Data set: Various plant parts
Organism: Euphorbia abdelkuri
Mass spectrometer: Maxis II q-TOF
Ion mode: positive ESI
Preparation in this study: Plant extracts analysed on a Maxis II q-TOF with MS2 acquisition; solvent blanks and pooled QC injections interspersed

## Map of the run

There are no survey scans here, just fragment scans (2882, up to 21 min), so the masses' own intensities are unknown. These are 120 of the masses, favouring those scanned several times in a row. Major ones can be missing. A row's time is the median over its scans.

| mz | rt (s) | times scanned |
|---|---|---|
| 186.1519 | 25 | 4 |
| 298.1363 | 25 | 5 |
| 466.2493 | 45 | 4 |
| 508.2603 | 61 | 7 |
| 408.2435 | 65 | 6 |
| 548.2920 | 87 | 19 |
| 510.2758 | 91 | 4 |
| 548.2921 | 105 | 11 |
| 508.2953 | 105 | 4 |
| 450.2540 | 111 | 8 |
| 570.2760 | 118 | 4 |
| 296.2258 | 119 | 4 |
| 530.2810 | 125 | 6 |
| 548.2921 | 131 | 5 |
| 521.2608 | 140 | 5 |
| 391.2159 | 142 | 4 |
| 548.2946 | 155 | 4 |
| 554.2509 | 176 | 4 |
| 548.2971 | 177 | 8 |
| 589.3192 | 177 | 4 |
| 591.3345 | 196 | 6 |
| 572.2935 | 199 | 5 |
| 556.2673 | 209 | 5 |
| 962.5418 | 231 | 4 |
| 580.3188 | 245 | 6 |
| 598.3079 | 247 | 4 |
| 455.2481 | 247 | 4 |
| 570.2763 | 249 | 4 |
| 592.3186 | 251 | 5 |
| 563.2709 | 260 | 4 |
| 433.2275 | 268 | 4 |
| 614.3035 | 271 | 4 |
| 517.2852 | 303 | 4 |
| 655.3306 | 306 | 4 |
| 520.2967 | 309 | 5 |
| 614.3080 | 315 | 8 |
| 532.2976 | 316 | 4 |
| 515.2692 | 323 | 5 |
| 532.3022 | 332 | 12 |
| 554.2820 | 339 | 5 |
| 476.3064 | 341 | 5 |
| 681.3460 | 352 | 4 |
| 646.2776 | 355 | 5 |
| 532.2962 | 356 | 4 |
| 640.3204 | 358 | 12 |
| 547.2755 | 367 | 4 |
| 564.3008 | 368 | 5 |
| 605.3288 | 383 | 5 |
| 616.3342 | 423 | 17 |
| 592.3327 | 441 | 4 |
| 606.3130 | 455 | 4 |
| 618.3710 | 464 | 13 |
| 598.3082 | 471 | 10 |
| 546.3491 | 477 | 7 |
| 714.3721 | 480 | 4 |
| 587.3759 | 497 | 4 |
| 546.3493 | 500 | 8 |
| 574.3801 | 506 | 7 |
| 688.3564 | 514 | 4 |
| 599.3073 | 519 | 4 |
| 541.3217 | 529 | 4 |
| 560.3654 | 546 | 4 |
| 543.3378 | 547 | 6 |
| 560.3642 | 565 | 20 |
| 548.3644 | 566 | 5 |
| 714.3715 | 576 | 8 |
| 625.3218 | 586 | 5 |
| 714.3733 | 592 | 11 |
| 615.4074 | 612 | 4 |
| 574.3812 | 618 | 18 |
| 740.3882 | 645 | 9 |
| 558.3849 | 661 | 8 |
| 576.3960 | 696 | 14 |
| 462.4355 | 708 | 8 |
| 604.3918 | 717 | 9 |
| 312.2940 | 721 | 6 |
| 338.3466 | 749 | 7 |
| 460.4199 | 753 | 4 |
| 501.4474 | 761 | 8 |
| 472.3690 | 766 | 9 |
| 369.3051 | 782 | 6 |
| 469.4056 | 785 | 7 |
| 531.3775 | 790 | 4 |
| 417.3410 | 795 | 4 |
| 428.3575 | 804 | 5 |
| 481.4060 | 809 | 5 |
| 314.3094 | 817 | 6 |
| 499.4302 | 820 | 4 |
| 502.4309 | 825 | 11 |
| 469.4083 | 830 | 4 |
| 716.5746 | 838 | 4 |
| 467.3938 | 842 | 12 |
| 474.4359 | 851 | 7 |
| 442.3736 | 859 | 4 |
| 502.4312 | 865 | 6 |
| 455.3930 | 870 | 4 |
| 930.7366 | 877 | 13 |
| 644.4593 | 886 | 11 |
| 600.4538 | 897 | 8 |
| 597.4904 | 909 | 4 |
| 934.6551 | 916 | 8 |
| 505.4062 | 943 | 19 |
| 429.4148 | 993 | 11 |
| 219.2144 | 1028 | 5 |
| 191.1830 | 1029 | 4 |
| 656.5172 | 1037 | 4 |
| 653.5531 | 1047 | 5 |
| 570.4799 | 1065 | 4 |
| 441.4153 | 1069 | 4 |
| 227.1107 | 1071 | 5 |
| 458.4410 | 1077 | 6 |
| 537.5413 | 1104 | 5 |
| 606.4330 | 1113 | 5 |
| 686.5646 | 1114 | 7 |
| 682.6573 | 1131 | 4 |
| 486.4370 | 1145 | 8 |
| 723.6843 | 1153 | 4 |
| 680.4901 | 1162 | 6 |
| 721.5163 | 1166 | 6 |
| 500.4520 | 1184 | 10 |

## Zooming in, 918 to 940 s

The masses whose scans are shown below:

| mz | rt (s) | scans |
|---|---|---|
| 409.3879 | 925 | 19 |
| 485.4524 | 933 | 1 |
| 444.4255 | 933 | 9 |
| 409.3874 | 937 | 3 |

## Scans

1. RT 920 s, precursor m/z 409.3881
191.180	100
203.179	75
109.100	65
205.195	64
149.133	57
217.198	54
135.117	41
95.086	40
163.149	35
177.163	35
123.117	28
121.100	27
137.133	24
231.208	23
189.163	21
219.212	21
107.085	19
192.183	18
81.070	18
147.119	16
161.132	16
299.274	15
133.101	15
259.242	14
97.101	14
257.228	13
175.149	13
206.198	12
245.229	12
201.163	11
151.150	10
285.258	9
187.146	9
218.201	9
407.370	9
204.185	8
The ion at 205.195 would be the monomer if this is a proton-bound dimer. Low-mass fragments fit 163.149 C12H19+, 149.133 C11H17+, 137.133 C10H17+, 135.117 C10H15+, 97.101 C7H13+.

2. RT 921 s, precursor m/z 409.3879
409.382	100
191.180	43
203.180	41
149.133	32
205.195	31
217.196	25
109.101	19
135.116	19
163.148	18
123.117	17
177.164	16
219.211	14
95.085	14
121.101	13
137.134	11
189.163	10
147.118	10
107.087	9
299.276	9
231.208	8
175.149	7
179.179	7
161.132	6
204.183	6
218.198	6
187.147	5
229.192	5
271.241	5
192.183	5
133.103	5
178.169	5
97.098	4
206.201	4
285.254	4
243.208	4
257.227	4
Ion formula probably C30H49+. A better scan would help confirm this.
Fragment ions: 409.382: C30H49+ precursor; 285.254: C21H33+; 271.241: C20H31+; 257.227: C19H29+; 243.208: C18H27+; 231.208: C17H27+; 219.211: C16H27+; 217.196: C16H25+; 205.195: C15H25+; 203.180: C15H23+; 191.180: C14H23+; 189.163: C14H21+; 187.147: C14H19+; 179.179: C13H23+; 177.164: C13H21+; 175.149: C13H19+; 163.148: C12H19+; 161.132: C12H17+; 149.133: C11H17+; 147.118: C11H15+; 137.134: C10H17+; 135.116: C10H15+; 123.117: C9H15+; 121.101: C9H13+; 109.101: C8H13+; 107.087: C8H11+; 95.085: C7H11+

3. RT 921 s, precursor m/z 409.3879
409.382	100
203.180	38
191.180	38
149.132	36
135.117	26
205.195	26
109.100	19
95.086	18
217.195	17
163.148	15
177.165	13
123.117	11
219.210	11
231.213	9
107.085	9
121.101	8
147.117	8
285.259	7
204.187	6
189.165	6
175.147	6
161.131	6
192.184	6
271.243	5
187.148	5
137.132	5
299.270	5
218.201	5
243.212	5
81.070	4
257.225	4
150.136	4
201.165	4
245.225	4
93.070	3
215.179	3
Ion formula probably C30H49+. A better scan would help confirm this.
Fragment ions: 409.382: C30H49+ precursor; 299.270: C22H35+; 285.259: C21H33+; 271.243: C20H31+; 257.225: C19H29+; 245.225: C18H29+; 243.212: C18H27+; 231.213: C17H27+; 219.210: C16H27+; 217.195: C16H25+; 215.179: C16H23+; 205.195: C15H25+; 203.180: C15H23+; 201.165: C15H21+; 191.180: C14H23+; 189.165: C14H21+; 187.148: C14H19+; 177.165: C13H21+; 175.147: C13H19+; 163.148: C12H19+; 161.131: C12H17+; 149.132: C11H17+; 147.117: C11H15+; 137.132: C10H17+; 135.117: C10H15+; 123.117: C9H15+; 121.101: C9H13+; 109.100: C8H13+; 107.085: C8H11+; 95.086: C7H11+; 93.070: C7H9+; 81.070: C6H9+

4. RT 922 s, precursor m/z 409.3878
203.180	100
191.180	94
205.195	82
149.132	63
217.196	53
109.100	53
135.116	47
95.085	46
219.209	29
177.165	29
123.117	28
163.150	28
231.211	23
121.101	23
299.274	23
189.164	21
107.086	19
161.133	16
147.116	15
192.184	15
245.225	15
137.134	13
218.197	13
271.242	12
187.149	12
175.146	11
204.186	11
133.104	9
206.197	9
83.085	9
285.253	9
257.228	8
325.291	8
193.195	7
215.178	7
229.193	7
Ion formula probably C30H49+. A better scan would help confirm this.
Fragment ions: 325.291: C24H37+; 299.274: C22H35+; 271.242: C20H31+; 257.228: C19H29+; 245.225: C18H29+; 231.211: C17H27+; 229.193: C17H25+; 219.209: C16H27+; 217.196: C16H25+; 215.178: C16H23+; 205.195: C15H25+; 203.180: C15H23+; 193.195: C14H25+; 191.180: C14H23+; 189.164: C14H21+; 187.149: C14H19+; 177.165: C13H21+; 175.146: C13H19+; 163.150: C12H19+; 161.133: C12H17+; 149.132: C11H17+; 147.116: C11H15+; 135.116: C10H15+; 123.117: C9H15+; 121.101: C9H13+; 109.100: C8H13+; 107.086: C8H11+; 95.085: C7H11+; 83.085: C6H11+

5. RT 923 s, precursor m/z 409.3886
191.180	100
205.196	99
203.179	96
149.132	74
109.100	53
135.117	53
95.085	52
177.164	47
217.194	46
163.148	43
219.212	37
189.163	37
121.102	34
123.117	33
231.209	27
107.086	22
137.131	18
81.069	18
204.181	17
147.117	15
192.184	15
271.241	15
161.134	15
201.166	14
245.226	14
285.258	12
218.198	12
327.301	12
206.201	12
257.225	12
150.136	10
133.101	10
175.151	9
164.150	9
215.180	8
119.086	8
The ion at 205.196 would be the monomer if this is a proton-bound dimer. Low-mass fragments fit 135.117 C10H15+, 123.117 C9H15+, 121.102 C9H13+, 107.086 C8H11+.

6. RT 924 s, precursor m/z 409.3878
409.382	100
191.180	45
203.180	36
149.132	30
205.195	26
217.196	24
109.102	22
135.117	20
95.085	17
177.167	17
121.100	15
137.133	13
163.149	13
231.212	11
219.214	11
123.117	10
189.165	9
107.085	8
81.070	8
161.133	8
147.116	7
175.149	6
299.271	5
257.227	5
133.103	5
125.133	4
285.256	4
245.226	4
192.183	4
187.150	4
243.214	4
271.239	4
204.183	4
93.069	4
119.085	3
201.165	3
Ion formula probably C30H49+. A better scan would help confirm this.
Fragment ions: 409.382: C30H49+ precursor; 299.271: C22H35+; 285.256: C21H33+; 271.239: C20H31+; 257.227: C19H29+; 245.226: C18H29+; 231.212: C17H27+; 217.196: C16H25+; 205.195: C15H25+; 203.180: C15H23+; 201.165: C15H21+; 191.180: C14H23+; 189.165: C14H21+; 187.150: C14H19+; 175.149: C13H19+; 163.149: C12H19+; 161.133: C12H17+; 149.132: C11H17+; 147.116: C11H15+; 137.133: C10H17+; 135.117: C10H15+; 125.133: C9H17+; 123.117: C9H15+; 121.100: C9H13+; 119.085: C9H11+; 109.102: C8H13+; 107.085: C8H11+; 95.085: C7H11+; 93.069: C7H9+; 81.070: C6H9+

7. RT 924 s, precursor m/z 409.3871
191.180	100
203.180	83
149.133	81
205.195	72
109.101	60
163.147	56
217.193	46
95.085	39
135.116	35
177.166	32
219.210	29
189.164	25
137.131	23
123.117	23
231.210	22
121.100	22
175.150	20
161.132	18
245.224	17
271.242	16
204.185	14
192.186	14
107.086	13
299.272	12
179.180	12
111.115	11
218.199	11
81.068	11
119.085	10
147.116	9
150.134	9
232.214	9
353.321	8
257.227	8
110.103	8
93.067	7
Ion formula probably C30H49+. A better scan would help confirm this.
Fragment ions: 353.321: C26H41+; 299.272: C22H35+; 271.242: C20H31+; 257.227: C19H29+; 245.224: C18H29+; 231.210: C17H27+; 219.210: C16H27+; 217.193: C16H25+; 205.195: C15H25+; 203.180: C15H23+; 191.180: C14H23+; 189.164: C14H21+; 179.180: C13H23+; 175.150: C13H19+; 163.147: C12H19+; 161.132: C12H17+; 149.133: C11H17+; 147.116: C11H15+; 137.131: C10H17+; 135.116: C10H15+; 123.117: C9H15+; 121.100: C9H13+; 119.085: C9H11+; 111.115: C8H15+; 109.101: C8H13+; 107.086: C8H11+; 95.085: C7H11+

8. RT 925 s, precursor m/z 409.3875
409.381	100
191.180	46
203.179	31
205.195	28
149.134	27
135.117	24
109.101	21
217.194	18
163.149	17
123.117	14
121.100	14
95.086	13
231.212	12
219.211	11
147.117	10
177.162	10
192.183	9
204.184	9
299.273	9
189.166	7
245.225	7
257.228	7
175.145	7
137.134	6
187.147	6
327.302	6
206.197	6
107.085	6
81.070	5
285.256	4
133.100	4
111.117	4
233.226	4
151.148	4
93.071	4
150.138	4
Ion formula probably C30H49+. A better scan would help confirm this.
Fragment ions: 409.381: C30H49+ precursor; 327.302: C24H39+; 299.273: C22H35+; 285.256: C21H33+; 257.228: C19H29+; 245.225: C18H29+; 233.226: C17H29+; 231.212: C17H27+; 219.211: C16H27+; 217.194: C16H25+; 205.195: C15H25+; 203.179: C15H23+; 191.180: C14H23+; 187.147: C14H19+; 177.162: C13H21+; 163.149: C12H19+; 151.148: C11H19+; 149.134: C11H17+; 147.117: C11H15+; 137.134: C10H17+; 135.117: C10H15+; 133.100: C10H13+; 123.117: C9H15+; 121.100: C9H13+; 111.117: C8H15+; 109.101: C8H13+; 107.085: C8H11+; 95.086: C7H11+; 93.071: C7H9+; 81.070: C6H9+

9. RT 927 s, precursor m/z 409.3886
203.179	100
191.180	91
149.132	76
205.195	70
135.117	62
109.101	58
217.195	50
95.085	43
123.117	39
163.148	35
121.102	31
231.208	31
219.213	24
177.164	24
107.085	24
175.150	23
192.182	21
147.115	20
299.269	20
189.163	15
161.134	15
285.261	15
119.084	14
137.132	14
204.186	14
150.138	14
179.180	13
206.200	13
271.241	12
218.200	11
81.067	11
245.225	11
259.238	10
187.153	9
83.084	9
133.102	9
Low-mass fragments fit 135.117 C10H15+, 121.102 C9H13+, 83.084 C6H11+.

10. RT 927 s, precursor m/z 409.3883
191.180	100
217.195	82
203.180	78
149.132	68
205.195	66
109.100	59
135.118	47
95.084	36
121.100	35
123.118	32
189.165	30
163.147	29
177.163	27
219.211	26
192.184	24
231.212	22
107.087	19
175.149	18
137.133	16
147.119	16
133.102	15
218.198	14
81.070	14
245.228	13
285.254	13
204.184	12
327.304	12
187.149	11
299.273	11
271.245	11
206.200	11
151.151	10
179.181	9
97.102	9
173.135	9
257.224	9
Low-mass fragments fit 137.133 C10H17+, 135.118 C10H15+, 123.118 C9H15+, 107.087 C8H11+, 97.102 C7H13+, 81.070 C6H9+.

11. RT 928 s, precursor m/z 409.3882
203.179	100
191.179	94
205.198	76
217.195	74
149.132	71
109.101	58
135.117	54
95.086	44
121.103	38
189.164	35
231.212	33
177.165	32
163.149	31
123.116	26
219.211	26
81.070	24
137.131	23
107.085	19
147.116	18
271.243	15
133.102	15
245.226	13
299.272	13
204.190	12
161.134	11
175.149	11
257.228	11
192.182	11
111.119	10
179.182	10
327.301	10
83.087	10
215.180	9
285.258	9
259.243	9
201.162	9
The ion at 205.198 would be the monomer if this is a proton-bound dimer. Low-mass fragments fit 163.149 C12H19+, 135.117 C10H15+, 121.103 C9H13+, 95.086 C7H11+, 83.087 C6H11+.

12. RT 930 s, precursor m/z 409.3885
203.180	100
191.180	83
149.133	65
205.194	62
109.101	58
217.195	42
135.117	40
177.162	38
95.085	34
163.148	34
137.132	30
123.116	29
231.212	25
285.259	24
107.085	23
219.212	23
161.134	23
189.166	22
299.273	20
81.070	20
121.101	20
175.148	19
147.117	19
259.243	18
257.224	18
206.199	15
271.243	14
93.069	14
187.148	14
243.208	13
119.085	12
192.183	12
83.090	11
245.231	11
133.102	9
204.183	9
Low-mass fragments fit 149.133 C11H17+, 135.117 C10H15+.

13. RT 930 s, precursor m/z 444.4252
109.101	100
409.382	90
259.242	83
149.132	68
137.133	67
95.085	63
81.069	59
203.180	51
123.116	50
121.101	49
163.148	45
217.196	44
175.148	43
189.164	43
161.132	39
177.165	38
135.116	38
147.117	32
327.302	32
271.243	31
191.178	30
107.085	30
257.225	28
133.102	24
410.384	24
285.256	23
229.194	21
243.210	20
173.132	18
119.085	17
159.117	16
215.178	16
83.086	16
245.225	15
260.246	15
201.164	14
C30H54NO+; most likely C30H50O as [M+NH4]+. No structure assigned. A better scan would help confirm this.
Fragment ions: 409.382: C30H49+; 327.302: C24H39+; 285.256: C21H33+; 271.243: C20H31+; 259.242: C19H31+; 257.225: C19H29+; 245.225: C18H29+; 243.210: C18H27+; 229.194: C17H25+; 217.196: C16H25+; 215.178: C16H23+; 203.180: C15H23+; 201.164: C15H21+; 191.178: C14H23+; 189.164: C14H21+; 177.165: C13H21+; 175.148: C13H19+; 173.132: C13H17+; 163.148: C12H19+; 161.132: C12H17+; 159.117: C12H15+; 149.132: C11H17+; 147.117: C11H15+; 137.133: C10H17+; 135.116: C10H15+; 133.102: C10H13+; 123.116: C9H15+; 121.101: C9H13+; 119.085: C9H11+; 109.101: C8H13+; 107.085: C8H11+; 95.085: C7H11+; 83.086: C6H11+; 81.069: C6H9+

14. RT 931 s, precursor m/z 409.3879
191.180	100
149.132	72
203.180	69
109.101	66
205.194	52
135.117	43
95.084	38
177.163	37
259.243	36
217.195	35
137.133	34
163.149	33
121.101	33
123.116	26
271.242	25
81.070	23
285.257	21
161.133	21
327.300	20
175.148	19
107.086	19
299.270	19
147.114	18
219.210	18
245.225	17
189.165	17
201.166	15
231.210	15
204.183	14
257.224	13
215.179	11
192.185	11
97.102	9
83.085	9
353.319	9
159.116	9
The ion is C30H49+. A better scan would help confirm this.
Fragment ions: 353.319: C26H41+; 327.300: C24H39+; 299.270: C22H35+; 285.257: C21H33+; 271.242: C20H31+; 259.243: C19H31+; 257.224: C19H29+; 245.225: C18H29+; 231.210: C17H27+; 219.210: C16H27+; 217.195: C16H25+; 215.179: C16H23+; 205.194: C15H25+; 203.180: C15H23+; 191.180: C14H23+; 189.165: C14H21+; 177.163: C13H21+; 175.148: C13H19+; 163.149: C12H19+; 161.133: C12H17+; 159.116: C12H15+; 149.132: C11H17+; 137.133: C10H17+; 135.117: C10H15+; 123.116: C9H15+; 121.101: C9H13+; 109.101: C8H13+; 107.086: C8H11+; 97.102: C7H13+; 95.084: C7H11+; 83.085: C6H11+; 81.070: C6H9+

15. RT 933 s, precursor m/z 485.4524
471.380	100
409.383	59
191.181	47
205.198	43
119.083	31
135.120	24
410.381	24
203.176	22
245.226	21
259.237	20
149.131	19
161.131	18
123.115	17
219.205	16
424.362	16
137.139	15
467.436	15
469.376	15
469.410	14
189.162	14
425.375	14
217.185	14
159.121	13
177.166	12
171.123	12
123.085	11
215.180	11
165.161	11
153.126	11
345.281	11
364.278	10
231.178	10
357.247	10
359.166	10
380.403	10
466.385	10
Ion formula probably C32H57N2O+. Another ion of the same compound would help confirm this. Some main peaks are unassigned, so the spectrum may be mixed.

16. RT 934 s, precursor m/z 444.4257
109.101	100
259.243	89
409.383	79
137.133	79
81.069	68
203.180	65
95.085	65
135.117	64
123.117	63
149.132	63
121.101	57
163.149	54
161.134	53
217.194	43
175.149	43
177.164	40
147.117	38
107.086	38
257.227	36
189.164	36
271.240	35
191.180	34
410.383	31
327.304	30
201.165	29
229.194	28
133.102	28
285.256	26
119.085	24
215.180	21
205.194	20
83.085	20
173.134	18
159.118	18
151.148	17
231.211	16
Low-mass fragments fit 163.149 C12H19+, 137.133 C10H17+, 135.117 C10H15+, 123.117 C9H15+, 83.085 C6H11+.

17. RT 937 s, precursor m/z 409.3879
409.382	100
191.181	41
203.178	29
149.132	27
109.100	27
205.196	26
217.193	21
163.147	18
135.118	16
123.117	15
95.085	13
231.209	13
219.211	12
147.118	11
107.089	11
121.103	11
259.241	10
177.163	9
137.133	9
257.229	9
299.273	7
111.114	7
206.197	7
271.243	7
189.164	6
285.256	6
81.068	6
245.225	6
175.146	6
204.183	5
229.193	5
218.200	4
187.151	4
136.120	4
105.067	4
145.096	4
The ion is C30H49+. A better scan would help confirm this.
Fragment ions: 409.382: C30H49+ precursor; 299.273: C22H35+; 285.256: C21H33+; 271.243: C20H31+; 259.241: C19H31+; 257.229: C19H29+; 245.225: C18H29+; 231.209: C17H27+; 229.193: C17H25+; 219.211: C16H27+; 217.193: C16H25+; 205.196: C15H25+; 203.178: C15H23+; 189.164: C14H21+; 177.163: C13H21+; 163.147: C12H19+; 149.132: C11H17+; 147.118: C11H15+; 137.133: C10H17+; 135.118: C10H15+; 123.117: C9H15+; 121.103: C9H13+; 109.100: C8H13+; 95.085: C7H11+; 81.068: C6H9+

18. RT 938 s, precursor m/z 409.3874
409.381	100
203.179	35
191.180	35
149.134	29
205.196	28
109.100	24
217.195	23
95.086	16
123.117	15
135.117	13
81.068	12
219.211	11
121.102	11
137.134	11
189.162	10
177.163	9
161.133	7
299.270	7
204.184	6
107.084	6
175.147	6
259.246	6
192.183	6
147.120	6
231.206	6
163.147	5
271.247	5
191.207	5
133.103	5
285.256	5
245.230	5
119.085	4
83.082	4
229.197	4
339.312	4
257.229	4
The ion is C30H49+. A better scan would help confirm this.
Fragment ions: 409.381: C30H49+ precursor; 299.270: C22H35+; 285.256: C21H33+; 229.197: C17H25+; 219.211: C16H27+; 217.195: C16H25+; 205.196: C15H25+; 203.179: C15H23+; 191.180: C14H23+; 189.162: C14H21+; 177.163: C13H21+; 175.147: C13H19+; 163.147: C12H19+; 161.133: C12H17+; 137.134: C10H17+; 135.117: C10H15+; 123.117: C9H15+; 121.102: C9H13+; 119.085: C9H11+; 109.100: C8H13+; 107.084: C8H11+; 95.086: C7H11+; 81.068: C6H9+

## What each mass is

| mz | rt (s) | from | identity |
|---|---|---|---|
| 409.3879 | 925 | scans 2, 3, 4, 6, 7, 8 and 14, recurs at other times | tentatively C30H49+ (perhaps background, or a peak's tail) |
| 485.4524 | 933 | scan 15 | tentatively C32H57N2O+ (the spectrum may be mixed) |
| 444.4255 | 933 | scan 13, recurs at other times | probably C30H50O [M+NH4]+ (perhaps background, or a peak's tail) |
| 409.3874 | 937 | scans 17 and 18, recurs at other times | probably C30H49+ (perhaps background, or a peak's tail) |